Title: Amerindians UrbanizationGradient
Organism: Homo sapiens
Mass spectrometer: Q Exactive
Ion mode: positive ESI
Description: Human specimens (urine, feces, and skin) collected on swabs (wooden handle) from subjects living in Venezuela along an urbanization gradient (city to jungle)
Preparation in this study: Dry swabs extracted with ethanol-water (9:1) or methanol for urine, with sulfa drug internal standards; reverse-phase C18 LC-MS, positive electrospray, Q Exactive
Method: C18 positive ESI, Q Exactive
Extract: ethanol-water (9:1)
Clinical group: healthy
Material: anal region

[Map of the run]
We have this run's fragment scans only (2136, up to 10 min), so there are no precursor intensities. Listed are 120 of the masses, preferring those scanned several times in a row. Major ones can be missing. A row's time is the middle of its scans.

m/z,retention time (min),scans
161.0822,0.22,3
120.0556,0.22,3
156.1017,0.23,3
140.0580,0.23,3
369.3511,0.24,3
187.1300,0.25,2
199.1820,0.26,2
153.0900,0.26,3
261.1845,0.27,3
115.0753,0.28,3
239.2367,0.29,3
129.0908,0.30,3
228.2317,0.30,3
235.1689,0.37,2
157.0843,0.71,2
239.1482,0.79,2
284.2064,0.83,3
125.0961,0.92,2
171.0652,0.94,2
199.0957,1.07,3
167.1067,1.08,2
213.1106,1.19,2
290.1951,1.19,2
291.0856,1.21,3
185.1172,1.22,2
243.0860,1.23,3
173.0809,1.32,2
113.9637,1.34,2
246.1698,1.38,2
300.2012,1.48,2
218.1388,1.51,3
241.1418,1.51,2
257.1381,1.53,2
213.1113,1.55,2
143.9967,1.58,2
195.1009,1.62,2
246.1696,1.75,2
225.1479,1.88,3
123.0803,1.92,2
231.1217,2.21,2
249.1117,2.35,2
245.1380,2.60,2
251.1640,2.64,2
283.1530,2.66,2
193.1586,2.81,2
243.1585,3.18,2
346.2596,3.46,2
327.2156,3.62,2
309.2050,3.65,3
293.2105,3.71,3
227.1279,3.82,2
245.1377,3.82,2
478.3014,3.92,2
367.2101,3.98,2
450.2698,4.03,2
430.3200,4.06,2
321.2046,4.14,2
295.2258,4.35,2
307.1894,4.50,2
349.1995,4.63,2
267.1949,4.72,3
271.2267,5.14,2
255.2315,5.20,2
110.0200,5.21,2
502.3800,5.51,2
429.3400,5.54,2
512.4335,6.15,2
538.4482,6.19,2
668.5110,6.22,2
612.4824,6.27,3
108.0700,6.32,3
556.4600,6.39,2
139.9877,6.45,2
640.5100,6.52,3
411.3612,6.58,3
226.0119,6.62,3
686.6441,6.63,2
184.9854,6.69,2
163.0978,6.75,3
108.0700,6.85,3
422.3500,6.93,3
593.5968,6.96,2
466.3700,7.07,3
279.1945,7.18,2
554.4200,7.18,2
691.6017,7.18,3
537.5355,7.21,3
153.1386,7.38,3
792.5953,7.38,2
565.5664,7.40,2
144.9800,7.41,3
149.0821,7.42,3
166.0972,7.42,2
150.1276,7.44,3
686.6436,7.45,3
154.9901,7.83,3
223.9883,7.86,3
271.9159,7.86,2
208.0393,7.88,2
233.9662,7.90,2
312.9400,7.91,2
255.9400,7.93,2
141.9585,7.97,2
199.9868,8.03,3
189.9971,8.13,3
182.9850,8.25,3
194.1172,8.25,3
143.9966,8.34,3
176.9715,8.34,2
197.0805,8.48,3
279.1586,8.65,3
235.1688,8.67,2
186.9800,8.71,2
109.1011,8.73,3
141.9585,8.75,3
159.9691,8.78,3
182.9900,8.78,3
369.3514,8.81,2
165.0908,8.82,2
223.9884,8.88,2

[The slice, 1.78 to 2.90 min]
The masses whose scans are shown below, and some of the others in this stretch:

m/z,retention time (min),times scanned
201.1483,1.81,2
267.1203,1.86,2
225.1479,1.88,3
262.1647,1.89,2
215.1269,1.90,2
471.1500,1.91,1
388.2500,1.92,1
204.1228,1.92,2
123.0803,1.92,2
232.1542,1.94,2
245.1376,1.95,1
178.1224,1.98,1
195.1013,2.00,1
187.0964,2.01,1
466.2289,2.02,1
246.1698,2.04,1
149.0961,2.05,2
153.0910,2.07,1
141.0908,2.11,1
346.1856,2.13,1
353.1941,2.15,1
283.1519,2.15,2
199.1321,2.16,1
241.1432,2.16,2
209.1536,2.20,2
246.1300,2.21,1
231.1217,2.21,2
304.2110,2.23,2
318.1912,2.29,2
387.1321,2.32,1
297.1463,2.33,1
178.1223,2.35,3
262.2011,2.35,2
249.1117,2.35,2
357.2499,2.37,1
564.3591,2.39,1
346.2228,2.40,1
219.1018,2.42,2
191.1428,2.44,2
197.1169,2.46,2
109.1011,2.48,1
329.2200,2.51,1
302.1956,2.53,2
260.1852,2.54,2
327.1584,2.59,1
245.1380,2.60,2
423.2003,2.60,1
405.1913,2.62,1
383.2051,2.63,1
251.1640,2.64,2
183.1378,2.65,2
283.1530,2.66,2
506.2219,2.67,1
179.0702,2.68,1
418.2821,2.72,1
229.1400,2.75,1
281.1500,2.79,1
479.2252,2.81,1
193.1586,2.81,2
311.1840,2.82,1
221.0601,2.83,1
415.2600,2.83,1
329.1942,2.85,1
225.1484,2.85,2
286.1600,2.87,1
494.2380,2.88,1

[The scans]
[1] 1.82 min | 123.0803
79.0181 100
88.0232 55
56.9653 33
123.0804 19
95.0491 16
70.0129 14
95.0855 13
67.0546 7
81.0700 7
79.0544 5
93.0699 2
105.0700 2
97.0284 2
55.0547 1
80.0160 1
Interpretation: Ion C8H11O+, likely [M+H]+ of C8H10O; structure open.
Peak formulas, by exact mass:
  67.0546 C5H7+ (loss of C3H4O)
  79.0181 C5H3O+ (loss of C3H8)
  79.0544 C6H7+ (loss of C2H4O)
  81.0700 C6H9+ (loss of C2H2O)
  95.0491 C6H7O+ (loss of C2H4)
  95.0855 C7H11+ (loss of CO)

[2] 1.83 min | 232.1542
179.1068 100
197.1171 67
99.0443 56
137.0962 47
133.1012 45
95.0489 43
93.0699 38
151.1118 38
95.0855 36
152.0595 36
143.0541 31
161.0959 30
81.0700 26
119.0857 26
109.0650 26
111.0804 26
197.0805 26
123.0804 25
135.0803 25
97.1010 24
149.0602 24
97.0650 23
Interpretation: Ion formula C11H22NO4+; adduct and structure open.
Peak formulas, by exact mass:
  81.0700 C6H9+ (loss of C5H13NO4)
  93.0699 C7H9+
  95.0489 C6H7O+
  95.0855 C7H11+ (loss of C4H11NO4)
  97.0650 C6H9O+ (loss of C5H13NO3)
  97.1010 C7H13+ (loss of C4H9NO4)
  99.0443 C5H7O2+ (loss of C6H15NO2)
  109.0650 C7H9O+
  111.0804 C7H11O+ (loss of C4H11NO3)
  119.0857 C9H11+
  135.0803 C9H11O+
  137.0962 C9H13O+
  151.1118 C10H15O+
  161.0959 C11H13O+
  179.1068 C11H15O2+ (loss of 2 H2O + NH3)
  197.1171 C11H17O3+ (loss of H2O + NH3)

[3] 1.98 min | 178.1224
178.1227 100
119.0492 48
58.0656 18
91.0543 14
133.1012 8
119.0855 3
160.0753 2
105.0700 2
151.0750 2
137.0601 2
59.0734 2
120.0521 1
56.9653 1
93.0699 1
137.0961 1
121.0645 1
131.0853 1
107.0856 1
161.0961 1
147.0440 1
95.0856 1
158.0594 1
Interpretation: Ion formula C11H16NO+; adduct and structure open.
Peak formulas, by exact mass:
  58.0656 C3H8N+ (loss of C8H8O)
  91.0543 C7H7+ (loss of C4H9NO)
  105.0700 C8H9+ (loss of C3H7NO)
  119.0492 C8H7O+ (loss of C3H9N)
  119.0855 C9H11+ (loss of C2H5NO)
  178.1227 C11H16NO+ precursor
Possible structures for C11H16NO [M]+ (probability):
  (2-formylphenyl)methyl-trimethylazanium, C[N+](C)(C)Cc1ccccc1C=O: 0.16
  trimethyl(phenacyl)azanium, C[N+](C)(C)CC(=O)c1ccccc1: 0.09
  (3-formylphenyl)methyl-trimethylazanium, C[N+](C)(C)Cc1cccc(C=O)c1: 0.06
  something else: 0.69

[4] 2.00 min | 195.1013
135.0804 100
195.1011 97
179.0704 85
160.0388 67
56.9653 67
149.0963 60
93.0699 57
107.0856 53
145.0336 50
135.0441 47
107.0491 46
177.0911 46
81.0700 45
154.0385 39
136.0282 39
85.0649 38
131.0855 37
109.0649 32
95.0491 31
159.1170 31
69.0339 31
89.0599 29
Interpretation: Ion C11H15O3+, likely [M+H]+ of C11H14O3; structure open.
Peak formulas, by exact mass:
  69.0339 C4H5O+ (loss of C7H10O2)
  81.0700 C6H9+ (loss of C5H6O3)
  85.0649 C5H9O+ (loss of C6H6O2)
  93.0699 C7H9+ (loss of C4H6O3)
  95.0491 C6H7O+ (loss of C5H8O2)
  107.0491 C7H7O+ (loss of C4H8O2)
  107.0856 C8H11+ (loss of C3H4O3)
  109.0649 C7H9O+ (loss of C4H6O2)
  131.0855 C10H11+ (loss of CH2O2 + H2O)
  135.0441 C8H7O2+ (loss of C3H8O)
  135.0804 C9H11O+ (loss of C2H4O2)
  149.0963 C10H13O+ (loss of CH2O2)
  177.0911 C11H13O2+ (loss of H2O)
  179.0704 C10H11O3+ (loss of CH4)
  195.1011 C11H15O3+ precursor

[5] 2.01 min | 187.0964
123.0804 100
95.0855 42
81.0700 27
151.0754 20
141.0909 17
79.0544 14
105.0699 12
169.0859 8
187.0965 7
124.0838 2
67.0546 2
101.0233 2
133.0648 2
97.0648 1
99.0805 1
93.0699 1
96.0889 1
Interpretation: Ion formula C9H15O4+; adduct and structure open.
Peak formulas, by exact mass:
  79.0544 C6H7+ (loss of C3H8O4)
  81.0700 C6H9+ (loss of C3H6O4)
  95.0855 C7H11+ (loss of C2H4O4)
  105.0699 C8H9+
  141.0909 C8H13O2+ (loss of CH2O2)
  151.0754 C9H11O2+ (loss of 2 H2O)
  169.0859 C9H13O3+ (loss of H2O)
  187.0965 C9H15O4+ precursor

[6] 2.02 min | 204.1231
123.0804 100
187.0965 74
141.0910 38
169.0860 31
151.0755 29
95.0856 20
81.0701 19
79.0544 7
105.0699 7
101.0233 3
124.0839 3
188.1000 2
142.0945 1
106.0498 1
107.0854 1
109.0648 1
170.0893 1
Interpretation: Ion formula C9H18NO4+; adduct and structure open.
Peak formulas, by exact mass:
  79.0544 C6H7+
  81.0701 C6H9+ (loss of C3H9NO4)
  95.0856 C7H11+ (loss of C2H7NO4)
  105.0699 C8H9+
  141.0910 C8H13O2+ (loss of CH5NO2)
  151.0755 C9H11O2+ (loss of 2 H2O + NH3)
  169.0860 C9H13O3+ (loss of H2O + NH3)
  187.0965 C9H15O4+ (loss of NH3)

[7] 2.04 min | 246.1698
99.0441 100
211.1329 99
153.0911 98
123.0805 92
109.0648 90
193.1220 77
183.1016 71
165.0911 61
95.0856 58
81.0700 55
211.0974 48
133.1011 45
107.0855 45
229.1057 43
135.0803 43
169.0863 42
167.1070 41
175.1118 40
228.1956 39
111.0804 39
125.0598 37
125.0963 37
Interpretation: Ion C12H24NO4+, likely [M+NH4]+ of C12H20O4; structure open.
Peak formulas, by exact mass:
  81.0700 C6H9+ (loss of C6H15NO4)
  95.0856 C7H11+ (loss of C5H13NO4)
  99.0441 C5H7O2+ (loss of C7H17NO2)
  107.0855 C8H11+
  109.0648 C7H9O+
  111.0804 C7H11O+ (loss of C5H13NO3)
  125.0598 C7H9O2+
  135.0803 C9H11O+
  153.0911 C9H13O2+
  165.0911 C10H13O2+
  167.1070 C10H15O2+
  169.0863 C9H13O3+
  175.1118 C12H15O+
  183.1016 C10H15O3+
  193.1220 C12H17O2+ (loss of 2 H2O + NH3)
  211.1329 C12H19O3+ (loss of H2O + NH3)

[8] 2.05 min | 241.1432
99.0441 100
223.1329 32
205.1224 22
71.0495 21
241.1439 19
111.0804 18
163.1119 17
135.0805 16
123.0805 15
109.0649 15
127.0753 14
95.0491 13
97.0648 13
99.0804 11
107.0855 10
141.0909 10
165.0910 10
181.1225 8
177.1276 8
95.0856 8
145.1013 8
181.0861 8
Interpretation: Ion formula C13H21O4+; adduct and structure open.
Peak formulas, by exact mass:
  71.0495 C4H7O+ (loss of C9H14O3)
  95.0491 C6H7O+ (loss of C7H14O3)
  95.0856 C7H11+ (loss of C6H10O4)
  97.0648 C6H9O+ (loss of C7H12O3)
  99.0441 C5H7O2+ (loss of C8H14O2)
  99.0804 C6H11O+ (loss of C7H10O3)
  107.0855 C8H11+ (loss of C5H10O4)
  109.0649 C7H9O+ (loss of C6H12O3)
  111.0804 C7H11O+ (loss of C6H10O3)
  127.0753 C7H11O2+ (loss of C6H10O2)
  135.0805 C9H11O+ (loss of C4H10O3)
  141.0909 C8H13O2+ (loss of C5H8O2)
  145.1013 C11H13+
  163.1119 C11H15O+ (loss of C2H6O3)
  165.0910 C10H13O2+ (loss of C3H8O2)
  177.1276 C12H17O+ (loss of CH2O2 + H2O)
  181.0861 C10H13O3+ (loss of C3H8O)
  181.1225 C11H17O2+ (loss of C2H4O2)
  205.1224 C13H17O2+ (loss of 2 H2O)
  223.1329 C13H19O3+ (loss of H2O)
  241.1439 C13H21O4+ precursor

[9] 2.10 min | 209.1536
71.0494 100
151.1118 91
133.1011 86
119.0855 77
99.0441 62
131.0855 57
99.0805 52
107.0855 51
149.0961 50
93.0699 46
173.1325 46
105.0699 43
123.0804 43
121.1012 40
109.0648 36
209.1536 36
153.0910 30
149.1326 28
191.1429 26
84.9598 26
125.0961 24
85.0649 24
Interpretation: Ion formula C13H21O2+; adduct and structure open.
Peak formulas, by exact mass:
  71.0494 C4H7O+ (loss of C9H14O)
  85.0649 C5H9O+ (loss of C8H12O)
  93.0699 C7H9+ (loss of C6H12O2)
  99.0441 C5H7O2+ (loss of C8H14)
  99.0805 C6H11O+ (loss of C7H10O)
  105.0699 C8H9+ (loss of C5H12O2)
  107.0855 C8H11+ (loss of C5H10O2)
  109.0648 C7H9O+ (loss of C6H12O)
  119.0855 C9H11+ (loss of C4H10O2)
  131.0855 C10H11+
  149.0961 C10H13O+ (loss of C3H8O)
  149.1326 C11H17+ (loss of C2H4O2)
  151.1118 C10H15O+ (loss of C3H6O)
  153.0910 C9H13O2+ (loss of C4H8)
  173.1325 C13H17+ (loss of 2 H2O)
  191.1429 C13H19O+ (loss of H2O)
  209.1536 C13H21O2+ precursor

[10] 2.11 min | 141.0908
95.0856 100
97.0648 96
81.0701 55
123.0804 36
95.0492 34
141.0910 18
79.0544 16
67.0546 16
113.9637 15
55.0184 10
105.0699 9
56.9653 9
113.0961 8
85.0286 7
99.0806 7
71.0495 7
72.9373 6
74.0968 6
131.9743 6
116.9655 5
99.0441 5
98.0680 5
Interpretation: Ion formula C8H13O2+; adduct and structure open.
Peak formulas, by exact mass:
  55.0184 C3H3O+ (loss of C5H10O)
  67.0546 C5H7+ (loss of C3H6O2)
  71.0495 C4H7O+ (loss of C4H6O)
  79.0544 C6H7+ (loss of C2H6O2)
  81.0701 C6H9+ (loss of C2H4O2)
  85.0286 C4H5O2+ (loss of C4H8)
  95.0492 C6H7O+ (loss of C2H6O)
  95.0856 C7H11+ (loss of CH2O2)
  97.0648 C6H9O+ (loss of C2H4O)
  99.0441 C5H7O2+ (loss of C3H6)
  99.0806 C6H11O+ (loss of C2H2O)
  105.0699 C8H9+ (loss of 2 H2O)
  113.0961 C7H13O+ (loss of CO)
  141.0910 C8H13O2+ precursor

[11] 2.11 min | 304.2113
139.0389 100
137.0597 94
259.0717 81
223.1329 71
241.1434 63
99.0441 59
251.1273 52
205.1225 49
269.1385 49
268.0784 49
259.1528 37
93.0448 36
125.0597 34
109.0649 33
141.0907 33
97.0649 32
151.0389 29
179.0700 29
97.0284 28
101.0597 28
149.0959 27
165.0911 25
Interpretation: Ion formula C15H30NO5+; adduct and structure open. Another ion of the same compound would help confirm this.
Peak formulas, by exact mass:
  97.0284 C5H5O2+
  97.0649 C6H9O+
  99.0441 C5H7O2+
  101.0597 C5H9O2+
  109.0649 C7H9O+
  125.0597 C7H9O2+
  137.0597 C8H9O2+
  139.0389 C7H7O3+
  141.0907 C8H13O2+ (loss of C7H17NO3)
  149.0959 C10H13O+
  151.0389 C8H7O3+
  165.0911 C10H13O2+
  205.1225 C13H17O2+
  223.1329 C13H19O3+
  241.1434 C13H21O4+
  259.1528 C13H23O5+ (loss of C2H7N)

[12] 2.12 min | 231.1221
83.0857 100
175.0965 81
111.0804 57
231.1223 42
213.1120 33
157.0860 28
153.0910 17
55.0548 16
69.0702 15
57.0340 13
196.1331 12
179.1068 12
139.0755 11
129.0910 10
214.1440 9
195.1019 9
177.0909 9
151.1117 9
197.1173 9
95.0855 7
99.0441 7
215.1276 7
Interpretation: Ion C11H19O5+, likely [M+H]+ of C11H18O5; structure open.
Peak formulas, by exact mass:
  55.0548 C4H7+ (loss of C7H12O5)
  57.0340 C3H5O+ (loss of C8H14O4)
  69.0702 C5H9+ (loss of C6H10O5)
  83.0857 C6H11+ (loss of C5H8O5)
  95.0855 C7H11+ (loss of C4H8O5)
  99.0441 C5H7O2+ (loss of C6H12O3)
  111.0804 C7H11O+ (loss of C4H8O4)
  129.0910 C7H13O2+ (loss of C4H6O3)
  139.0755 C8H11O2+ (loss of C3H8O3)
  151.1117 C10H15O+ (loss of CH4O4)
  153.0910 C9H13O2+ (loss of C2H6O3)
  157.0860 C8H13O3+ (loss of C3H6O2)
  175.0965 C8H15O4+ (loss of C3H4O)
  177.0909 C11H13O2+ (loss of 3 H2O)
  195.1019 C11H15O3+ (loss of 2 H2O)
  213.1120 C11H17O4+ (loss of H2O)
  231.1223 C11H19O5+ precursor
Possible structures for C11H18O5 [M+H]+ (probability):
  8-(oxiran-2-ylmethoxy)-8-oxooctanoic acid, O=C(O)CCCCCCC(=O)OCC1CO1: 0.28
  something else: 0.72

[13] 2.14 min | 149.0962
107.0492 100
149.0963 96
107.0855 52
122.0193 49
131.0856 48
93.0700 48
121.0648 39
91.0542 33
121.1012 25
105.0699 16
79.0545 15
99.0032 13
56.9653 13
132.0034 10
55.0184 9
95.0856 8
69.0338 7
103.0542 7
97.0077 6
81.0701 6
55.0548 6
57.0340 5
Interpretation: Ion formula C10H13O+; adduct and structure open.
Peak formulas, by exact mass:
  55.0184 C3H3O+ (loss of C7H10)
  55.0548 C4H7+ (loss of C6H6O)
  57.0340 C3H5O+ (loss of C7H8)
  69.0338 C4H5O+ (loss of C6H8)
  79.0545 C6H7+ (loss of C4H6O)
  81.0701 C6H9+ (loss of C4H4O)
  91.0542 C7H7+ (loss of C3H6O)
  93.0700 C7H9+ (loss of C3H4O)
  95.0856 C7H11+ (loss of C3H2O)
  103.0542 C8H7+ (loss of C2H6O)
  105.0699 C8H9+ (loss of C2H4O)
  107.0492 C7H7O+ (loss of C3H6)
  107.0855 C8H11+ (loss of C2H2O)
  121.0648 C8H9O+ (loss of C2H4)
  131.0856 C10H11+ (loss of H2O)
  149.0963 C10H13O+ precursor

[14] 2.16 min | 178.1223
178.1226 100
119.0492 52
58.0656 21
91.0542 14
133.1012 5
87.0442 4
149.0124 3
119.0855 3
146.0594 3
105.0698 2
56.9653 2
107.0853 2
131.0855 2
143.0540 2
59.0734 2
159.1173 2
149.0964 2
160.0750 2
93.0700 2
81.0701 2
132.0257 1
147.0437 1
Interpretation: Ion formula C11H16NO+; adduct and structure open.
Peak formulas, by exact mass:
  58.0656 C3H8N+ (loss of C8H8O)
  91.0542 C7H7+ (loss of C4H9NO)
  105.0698 C8H9+ (loss of C3H7NO)
  107.0853 C8H11+ (loss of C3H5NO)
  119.0492 C8H7O+ (loss of C3H9N)
  119.0855 C9H11+ (loss of C2H5NO)
  178.1226 C11H16NO+ precursor
Possible structures for C11H16NO [M]+ (probability):
  (2-formylphenyl)methyl-trimethylazanium, C[N+](C)(C)Cc1ccccc1C=O: 0.16
  trimethyl(phenacyl)azanium, C[N+](C)(C)CC(=O)c1ccccc1: 0.09
  (3-formylphenyl)methyl-trimethylazanium, C[N+](C)(C)Cc1cccc(C=O)c1: 0.06
  something else: 0.69

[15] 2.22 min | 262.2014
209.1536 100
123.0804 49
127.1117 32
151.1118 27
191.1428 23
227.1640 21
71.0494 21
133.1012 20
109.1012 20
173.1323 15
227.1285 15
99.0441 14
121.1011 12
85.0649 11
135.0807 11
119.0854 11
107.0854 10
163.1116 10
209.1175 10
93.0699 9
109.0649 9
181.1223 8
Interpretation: Ion C13H28NO4+, likely [M+NH4]+ of C13H24O4; structure open.
Peak formulas, by exact mass:
  71.0494 C4H7O+ (loss of C9H21NO3)
  85.0649 C5H9O+ (loss of C8H19NO3)
  93.0699 C7H9+
  99.0441 C5H7O2+
  107.0854 C8H11+
  109.0649 C7H9O+
  109.1012 C8H13+
  119.0854 C9H11+
  127.1117 C8H15O+ (loss of C5H13NO3)
  135.0807 C9H11O+
  151.1118 C10H15O+
  163.1116 C11H15O+
  173.1323 C13H17+
  181.1223 C11H17O2+
  191.1428 C13H19O+
  209.1536 C13H21O2+ (loss of 2 H2O + NH3)
  227.1640 C13H23O3+ (loss of H2O + NH3)

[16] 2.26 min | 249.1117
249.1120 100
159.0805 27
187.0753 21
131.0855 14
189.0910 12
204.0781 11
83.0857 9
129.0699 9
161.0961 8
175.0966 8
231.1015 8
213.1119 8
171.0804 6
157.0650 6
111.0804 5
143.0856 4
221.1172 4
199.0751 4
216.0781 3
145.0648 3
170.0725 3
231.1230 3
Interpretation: Ion formula C14H17O4+; adduct and structure open.
Peak formulas, by exact mass:
  83.0857 C6H11+ (loss of C8H6O4)
  111.0804 C7H11O+ (loss of C7H6O3)
  129.0699 C10H9+ (loss of C4H8O4)
  131.0855 C10H11+ (loss of C4H6O4)
  143.0856 C11H11+ (loss of C3H6O4)
  145.0648 C10H9O+ (loss of C4H8O3)
  157.0650 C11H9O+ (loss of C3H8O3)
  159.0805 C11H11O+ (loss of C3H6O3)
  161.0961 C11H13O+ (loss of C3H4O3)
  170.0725 C12H10O+•
  171.0804 C12H11O+ (loss of C2H6O3)
  187.0753 C12H11O2+ (loss of C2H6O2)
  189.0910 C12H13O2+ (loss of C2H4O2)
  199.0751 C13H11O2+
  204.0781 C12H12O3+•
  216.0781 C13H12O3+•
  221.1172 C13H17O3+ (loss of CO)
  231.1015 C14H15O3+ (loss of H2O)
  249.1120 C14H17O4+ precursor

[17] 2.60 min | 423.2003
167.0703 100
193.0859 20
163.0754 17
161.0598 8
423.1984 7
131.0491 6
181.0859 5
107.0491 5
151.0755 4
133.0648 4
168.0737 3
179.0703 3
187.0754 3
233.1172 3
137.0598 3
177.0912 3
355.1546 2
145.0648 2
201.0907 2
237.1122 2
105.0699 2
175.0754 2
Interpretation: [M+H]+ of C22H30O8; best candidate, uncertain: 5,5'-Dimethoxysecoisolariciresinol, COc1cc(CC(CO)C(CO)Cc2cc(OC)c(O)c(OC)c2)cc(OC)c1O. Likely class: Dibenzylbutane lignans.
Peak formulas, by exact mass:
  107.0491 C7H7O+
  131.0491 C9H7O+
  161.0598 C10H9O2+
  163.0754 C10H11O2+
  167.0703 C9H11O3+
  181.0859 C10H13O3+
  193.0859 C11H13O3+
  423.1984 C22H31O8+ precursor
Possible structures for C22H30O8 [M+H]+ (probability):
  5,5'-Dimethoxysecoisolariciresinol, COc1cc(CC(CO)C(CO)Cc2cc(OC)c(O)c(OC)c2)cc(OC)c1O: 0.56
  COc1cc(CC(O)C(O)CC(O)CCc2cc(OC)c(O)c(OC)c2)ccc1O: 0.04
  something else: 0.40

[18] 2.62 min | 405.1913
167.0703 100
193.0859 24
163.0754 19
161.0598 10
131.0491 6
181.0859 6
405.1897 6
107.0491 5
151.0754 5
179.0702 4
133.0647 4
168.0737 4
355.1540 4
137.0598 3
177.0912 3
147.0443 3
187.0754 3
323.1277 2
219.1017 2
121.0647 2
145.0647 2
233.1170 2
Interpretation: Appears at about the same time as scan 17, and together they fit one molecule, C22H30O8, as [M+H]+ there and [M+H-H2O]+ here. The ion is then C22H29O7+.
Peak formulas, by exact mass:
  107.0491 C7H7O+
  131.0491 C9H7O+
  151.0754 C9H11O2+
  161.0598 C10H9O2+
  163.0754 C10H11O2+
  167.0703 C9H11O3+
  181.0859 C10H13O3+
  193.0859 C11H13O3+
  405.1897 C22H29O7+ precursor

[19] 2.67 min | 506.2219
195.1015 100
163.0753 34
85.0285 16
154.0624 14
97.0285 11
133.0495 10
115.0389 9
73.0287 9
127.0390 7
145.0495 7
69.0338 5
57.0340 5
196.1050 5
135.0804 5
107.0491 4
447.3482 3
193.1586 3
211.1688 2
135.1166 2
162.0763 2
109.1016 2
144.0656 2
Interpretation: Level 3: related to the [M+NH4]+ ion of Gaultherin, COC(=O)c1ccccc1OC1OC(COC2OCC(O)C(O)C2O)C(O)C(O)C1O, with +C3H6 (+42.0470 Da). Ion C22H36NO12+, neutral C22H32O12. The scaffold is a hypothesis.
Peak formulas, by exact mass:
  57.0340 C3H5O+
  69.0338 C4H5O+
  73.0287 C3H5O2+
  85.0285 C4H5O2+
  97.0285 C5H5O2+
  115.0389 C5H7O3+
  127.0390 C6H7O3+
  133.0495 C5H9O4+
  145.0495 C6H9O4+
  163.0753 C10H11O2+
  195.1015 C11H15O3+

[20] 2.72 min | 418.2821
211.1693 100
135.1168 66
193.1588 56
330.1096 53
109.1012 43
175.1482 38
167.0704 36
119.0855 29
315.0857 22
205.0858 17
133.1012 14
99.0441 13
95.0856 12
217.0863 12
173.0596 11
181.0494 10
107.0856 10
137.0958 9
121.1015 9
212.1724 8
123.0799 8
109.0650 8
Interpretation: Ion C21H40NO7+, likely [M+NH4]+ of C21H36O7; structure open.
Peak formulas, by exact mass:
  95.0856 C7H11+
  99.0441 C5H7O2+
  107.0856 C8H11+
  109.0650 C7H9O+
  109.1012 C8H13+
  119.0855 C9H11+
  135.1168 C10H15+
  137.0958 C9H13O+
  167.0704 C9H11O3+
  173.0596 C11H9O2+
  175.1482 C13H19+
  181.0494 C9H9O4+
  193.1588 C13H21O+
  205.0858 C12H13O3+
  211.1693 C13H23O2+
  217.0863 C13H13O3+

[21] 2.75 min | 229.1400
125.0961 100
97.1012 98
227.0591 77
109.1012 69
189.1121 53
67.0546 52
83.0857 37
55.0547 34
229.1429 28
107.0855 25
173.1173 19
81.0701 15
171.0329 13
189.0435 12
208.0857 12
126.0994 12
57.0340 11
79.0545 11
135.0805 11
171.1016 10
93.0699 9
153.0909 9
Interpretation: Unassigned.

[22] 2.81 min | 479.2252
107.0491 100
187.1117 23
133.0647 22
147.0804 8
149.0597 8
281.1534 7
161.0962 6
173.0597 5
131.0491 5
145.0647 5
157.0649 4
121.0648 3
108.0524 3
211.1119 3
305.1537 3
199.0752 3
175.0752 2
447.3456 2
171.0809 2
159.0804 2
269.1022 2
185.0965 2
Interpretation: [M+H]+ of C25H34O9; a weak lead is OCC1OC(OC(CCc2ccc(O)cc2)CC(O)CCc2ccc(O)cc2)C(O)C(O)C1O or something close to it.
Peak formulas, by exact mass:
  107.0491 C7H7O+
  131.0491 C9H7O+
  133.0647 C9H9O+
  145.0647 C10H9O+
  147.0804 C10H11O+
  149.0597 C9H9O2+
  157.0649 C11H9O+
  161.0962 C11H13O+
  173.0597 C11H9O2+
  187.1117 C13H15O+
  281.1534 C19H21O2+ (loss of C6H14O7)

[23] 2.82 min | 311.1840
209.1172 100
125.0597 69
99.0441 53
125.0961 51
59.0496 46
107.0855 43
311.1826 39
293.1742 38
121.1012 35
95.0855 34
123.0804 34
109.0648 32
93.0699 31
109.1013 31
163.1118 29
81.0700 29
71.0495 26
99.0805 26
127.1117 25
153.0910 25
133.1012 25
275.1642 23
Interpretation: Losses from the precursor: H2O to 293.1742, 2 H2O to 275.1642. By mass alone: 163.1118 C11H15O+, 125.0597 C7H9O2+, 109.1013 C8H13+, 107.0855 C8H11+, 99.0805 C6H11O+, 99.0441 C5H7O2+, 95.0855 C7H11+, 93.0699 C7H9+, 81.0700 C6H9+, 71.0495 C4H7O+, 59.0496 C3H7O+.

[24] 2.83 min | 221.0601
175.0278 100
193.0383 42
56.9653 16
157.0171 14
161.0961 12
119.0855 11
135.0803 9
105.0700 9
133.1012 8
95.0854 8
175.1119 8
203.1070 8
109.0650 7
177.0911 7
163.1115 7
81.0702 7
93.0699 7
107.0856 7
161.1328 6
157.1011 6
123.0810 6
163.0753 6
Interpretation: Tentative composition C15H9O2+. May be an in-source fragment. Some main peaks are unassigned, so the spectrum may be mixed.

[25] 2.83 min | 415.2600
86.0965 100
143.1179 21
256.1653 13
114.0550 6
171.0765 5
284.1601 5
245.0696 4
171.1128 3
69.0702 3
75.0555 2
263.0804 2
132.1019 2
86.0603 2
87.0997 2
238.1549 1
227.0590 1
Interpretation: By mass alone: 171.0765 C7H11N2O3+, 143.1179 C7H15N2O+, 114.0550 C5H8NO2+, 86.0965 C5H12N+.

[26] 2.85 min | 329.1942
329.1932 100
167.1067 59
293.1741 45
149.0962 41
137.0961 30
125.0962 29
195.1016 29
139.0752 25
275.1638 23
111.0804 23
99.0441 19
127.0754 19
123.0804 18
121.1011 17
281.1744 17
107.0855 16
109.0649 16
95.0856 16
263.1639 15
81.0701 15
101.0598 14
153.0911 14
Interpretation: Losses from the precursor: 2 H2O to 293.1741, 3 H2O to 275.1638. Tentative formulas, best first: C17H29O6+ 0.84. Under C17H29O6+: assigned product ions: 293.1741 C17H25O4+, 281.1744 C16H25O4+, 275.1638 C17H23O3+, 263.1639 C16H23O3+, 195.1016 C11H15O3+, 167.1067 C10H15O2+, 153.0911 C9H13O2+, 149.0962 C10H13O+, 139.0752 C8H11O2+, 137.0961 C9H13O+, 127.0754 C7H11O2+, 111.0804 C7H11O+, 109.0649 C7H9O+, 107.0855 C8H11+, 101.0598 C5H9O2+, 99.0441 C5H7O2+, 95.0856 C7H11+, 81.0701 C6H9+.

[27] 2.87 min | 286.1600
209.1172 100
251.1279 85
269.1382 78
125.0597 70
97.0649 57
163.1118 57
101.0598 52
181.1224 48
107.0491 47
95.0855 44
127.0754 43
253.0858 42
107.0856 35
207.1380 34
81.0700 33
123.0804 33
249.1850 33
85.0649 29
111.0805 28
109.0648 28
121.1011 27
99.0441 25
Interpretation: By mass alone: 163.1118 C11H15O+, 127.0754 C7H11O2+, 111.0805 C7H11O+, 109.0648 C7H9O+, 107.0856 C8H11+, 101.0598 C5H9O2+, 99.0441 C5H7O2+, 97.0649 C6H9O+, 95.0855 C7H11+, 85.0649 C5H9O+, 81.0700 C6H9+.

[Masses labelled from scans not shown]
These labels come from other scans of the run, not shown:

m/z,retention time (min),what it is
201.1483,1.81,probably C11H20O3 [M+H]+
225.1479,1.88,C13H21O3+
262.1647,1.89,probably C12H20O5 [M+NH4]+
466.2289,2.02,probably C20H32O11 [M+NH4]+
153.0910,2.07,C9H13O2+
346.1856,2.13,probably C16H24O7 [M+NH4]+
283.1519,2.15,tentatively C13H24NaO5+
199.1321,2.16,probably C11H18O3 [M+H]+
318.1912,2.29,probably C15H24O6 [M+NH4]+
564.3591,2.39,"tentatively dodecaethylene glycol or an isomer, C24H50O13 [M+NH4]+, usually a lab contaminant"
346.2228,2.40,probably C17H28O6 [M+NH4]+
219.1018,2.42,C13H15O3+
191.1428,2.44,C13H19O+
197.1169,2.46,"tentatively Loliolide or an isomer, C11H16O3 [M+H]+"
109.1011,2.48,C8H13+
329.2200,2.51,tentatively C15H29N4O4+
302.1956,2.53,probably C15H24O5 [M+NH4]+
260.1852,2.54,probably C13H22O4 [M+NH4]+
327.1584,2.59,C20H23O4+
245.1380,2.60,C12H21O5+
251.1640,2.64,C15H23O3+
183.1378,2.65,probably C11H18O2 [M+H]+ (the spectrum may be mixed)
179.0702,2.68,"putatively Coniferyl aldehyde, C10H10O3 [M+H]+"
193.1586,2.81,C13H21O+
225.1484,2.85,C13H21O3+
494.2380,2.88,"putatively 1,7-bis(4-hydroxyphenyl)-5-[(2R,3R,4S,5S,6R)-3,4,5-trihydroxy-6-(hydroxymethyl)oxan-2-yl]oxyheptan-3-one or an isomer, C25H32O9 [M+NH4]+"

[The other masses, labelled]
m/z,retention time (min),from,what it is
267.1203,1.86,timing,probably [M+Na]+ of the molecule that gives 262.1647 (C12H20O5)
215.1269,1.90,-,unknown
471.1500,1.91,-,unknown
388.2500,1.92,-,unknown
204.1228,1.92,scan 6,C9H18NO4+
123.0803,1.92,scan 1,probably C8H10O [M+H]+
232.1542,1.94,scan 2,C11H22NO4+
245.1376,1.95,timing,probably [M+H]+ of the molecule that gives 262.1647 (C12H20O5)
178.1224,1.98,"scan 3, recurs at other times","C11H16NO+ (perhaps background, or a peak's tail)"
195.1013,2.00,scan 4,probably C11H14O3 [M+H]+
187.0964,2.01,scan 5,C9H15O4+
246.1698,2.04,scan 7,probably C12H20O4 [M+NH4]+
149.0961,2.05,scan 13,C10H13O+
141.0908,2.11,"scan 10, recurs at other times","C8H13O2+ (perhaps background, or a peak's tail)"
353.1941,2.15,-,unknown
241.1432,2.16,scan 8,C13H21O4+
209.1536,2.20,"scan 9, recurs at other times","C13H21O2+ (perhaps background, or a peak's tail)"
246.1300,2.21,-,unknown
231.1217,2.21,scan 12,probably C11H18O5 [M+H]+
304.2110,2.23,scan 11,probably C15H30NO5+
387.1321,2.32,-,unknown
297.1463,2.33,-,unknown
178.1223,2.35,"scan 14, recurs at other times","C11H16NO+ (perhaps background, or a peak's tail)"
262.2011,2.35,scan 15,probably C13H24O4 [M+NH4]+
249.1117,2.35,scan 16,C14H17O4+
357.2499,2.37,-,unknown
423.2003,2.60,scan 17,"tentatively 5,5'-Dimethoxysecoisolariciresinol, C22H30O8 [M+H]+"
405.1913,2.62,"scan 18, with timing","probably [M+H-H2O]+ of the molecule that gives 423.2003 (tentatively 5,5'-Dimethoxysecoisolariciresinol)"
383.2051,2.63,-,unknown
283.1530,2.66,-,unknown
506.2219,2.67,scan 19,probably C22H32O12 [M+NH4]+
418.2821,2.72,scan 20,probably C21H36O7 [M+NH4]+
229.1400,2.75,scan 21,unknown
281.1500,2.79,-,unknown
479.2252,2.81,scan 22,"tentatively OCC1OC(OC(CCc2ccc(O)cc2)CC(O)CCc2ccc(O)cc2)C(O)C(O)C1O or an isomer, C25H34O9 [M+H]+"
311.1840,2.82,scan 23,unknown
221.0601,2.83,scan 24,tentatively C15H9O2+ (the spectrum may be mixed)
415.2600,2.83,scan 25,unknown
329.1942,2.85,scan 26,unknown
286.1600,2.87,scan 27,unknown

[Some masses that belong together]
- At 1.89 min, 3 masses probably come from one molecule, C12H20O5: 262.1647 [M+NH4]+, 245.1376 [M+H]+ and 267.1203 [M+Na]+.
- At 2.60 min, 2 masses probably come from one molecule, tentatively 5,5'-Dimethoxysecoisolariciresinol (C22H30O8): 423.2003 [M+H]+ and 405.1913 [M+H-H2O]+.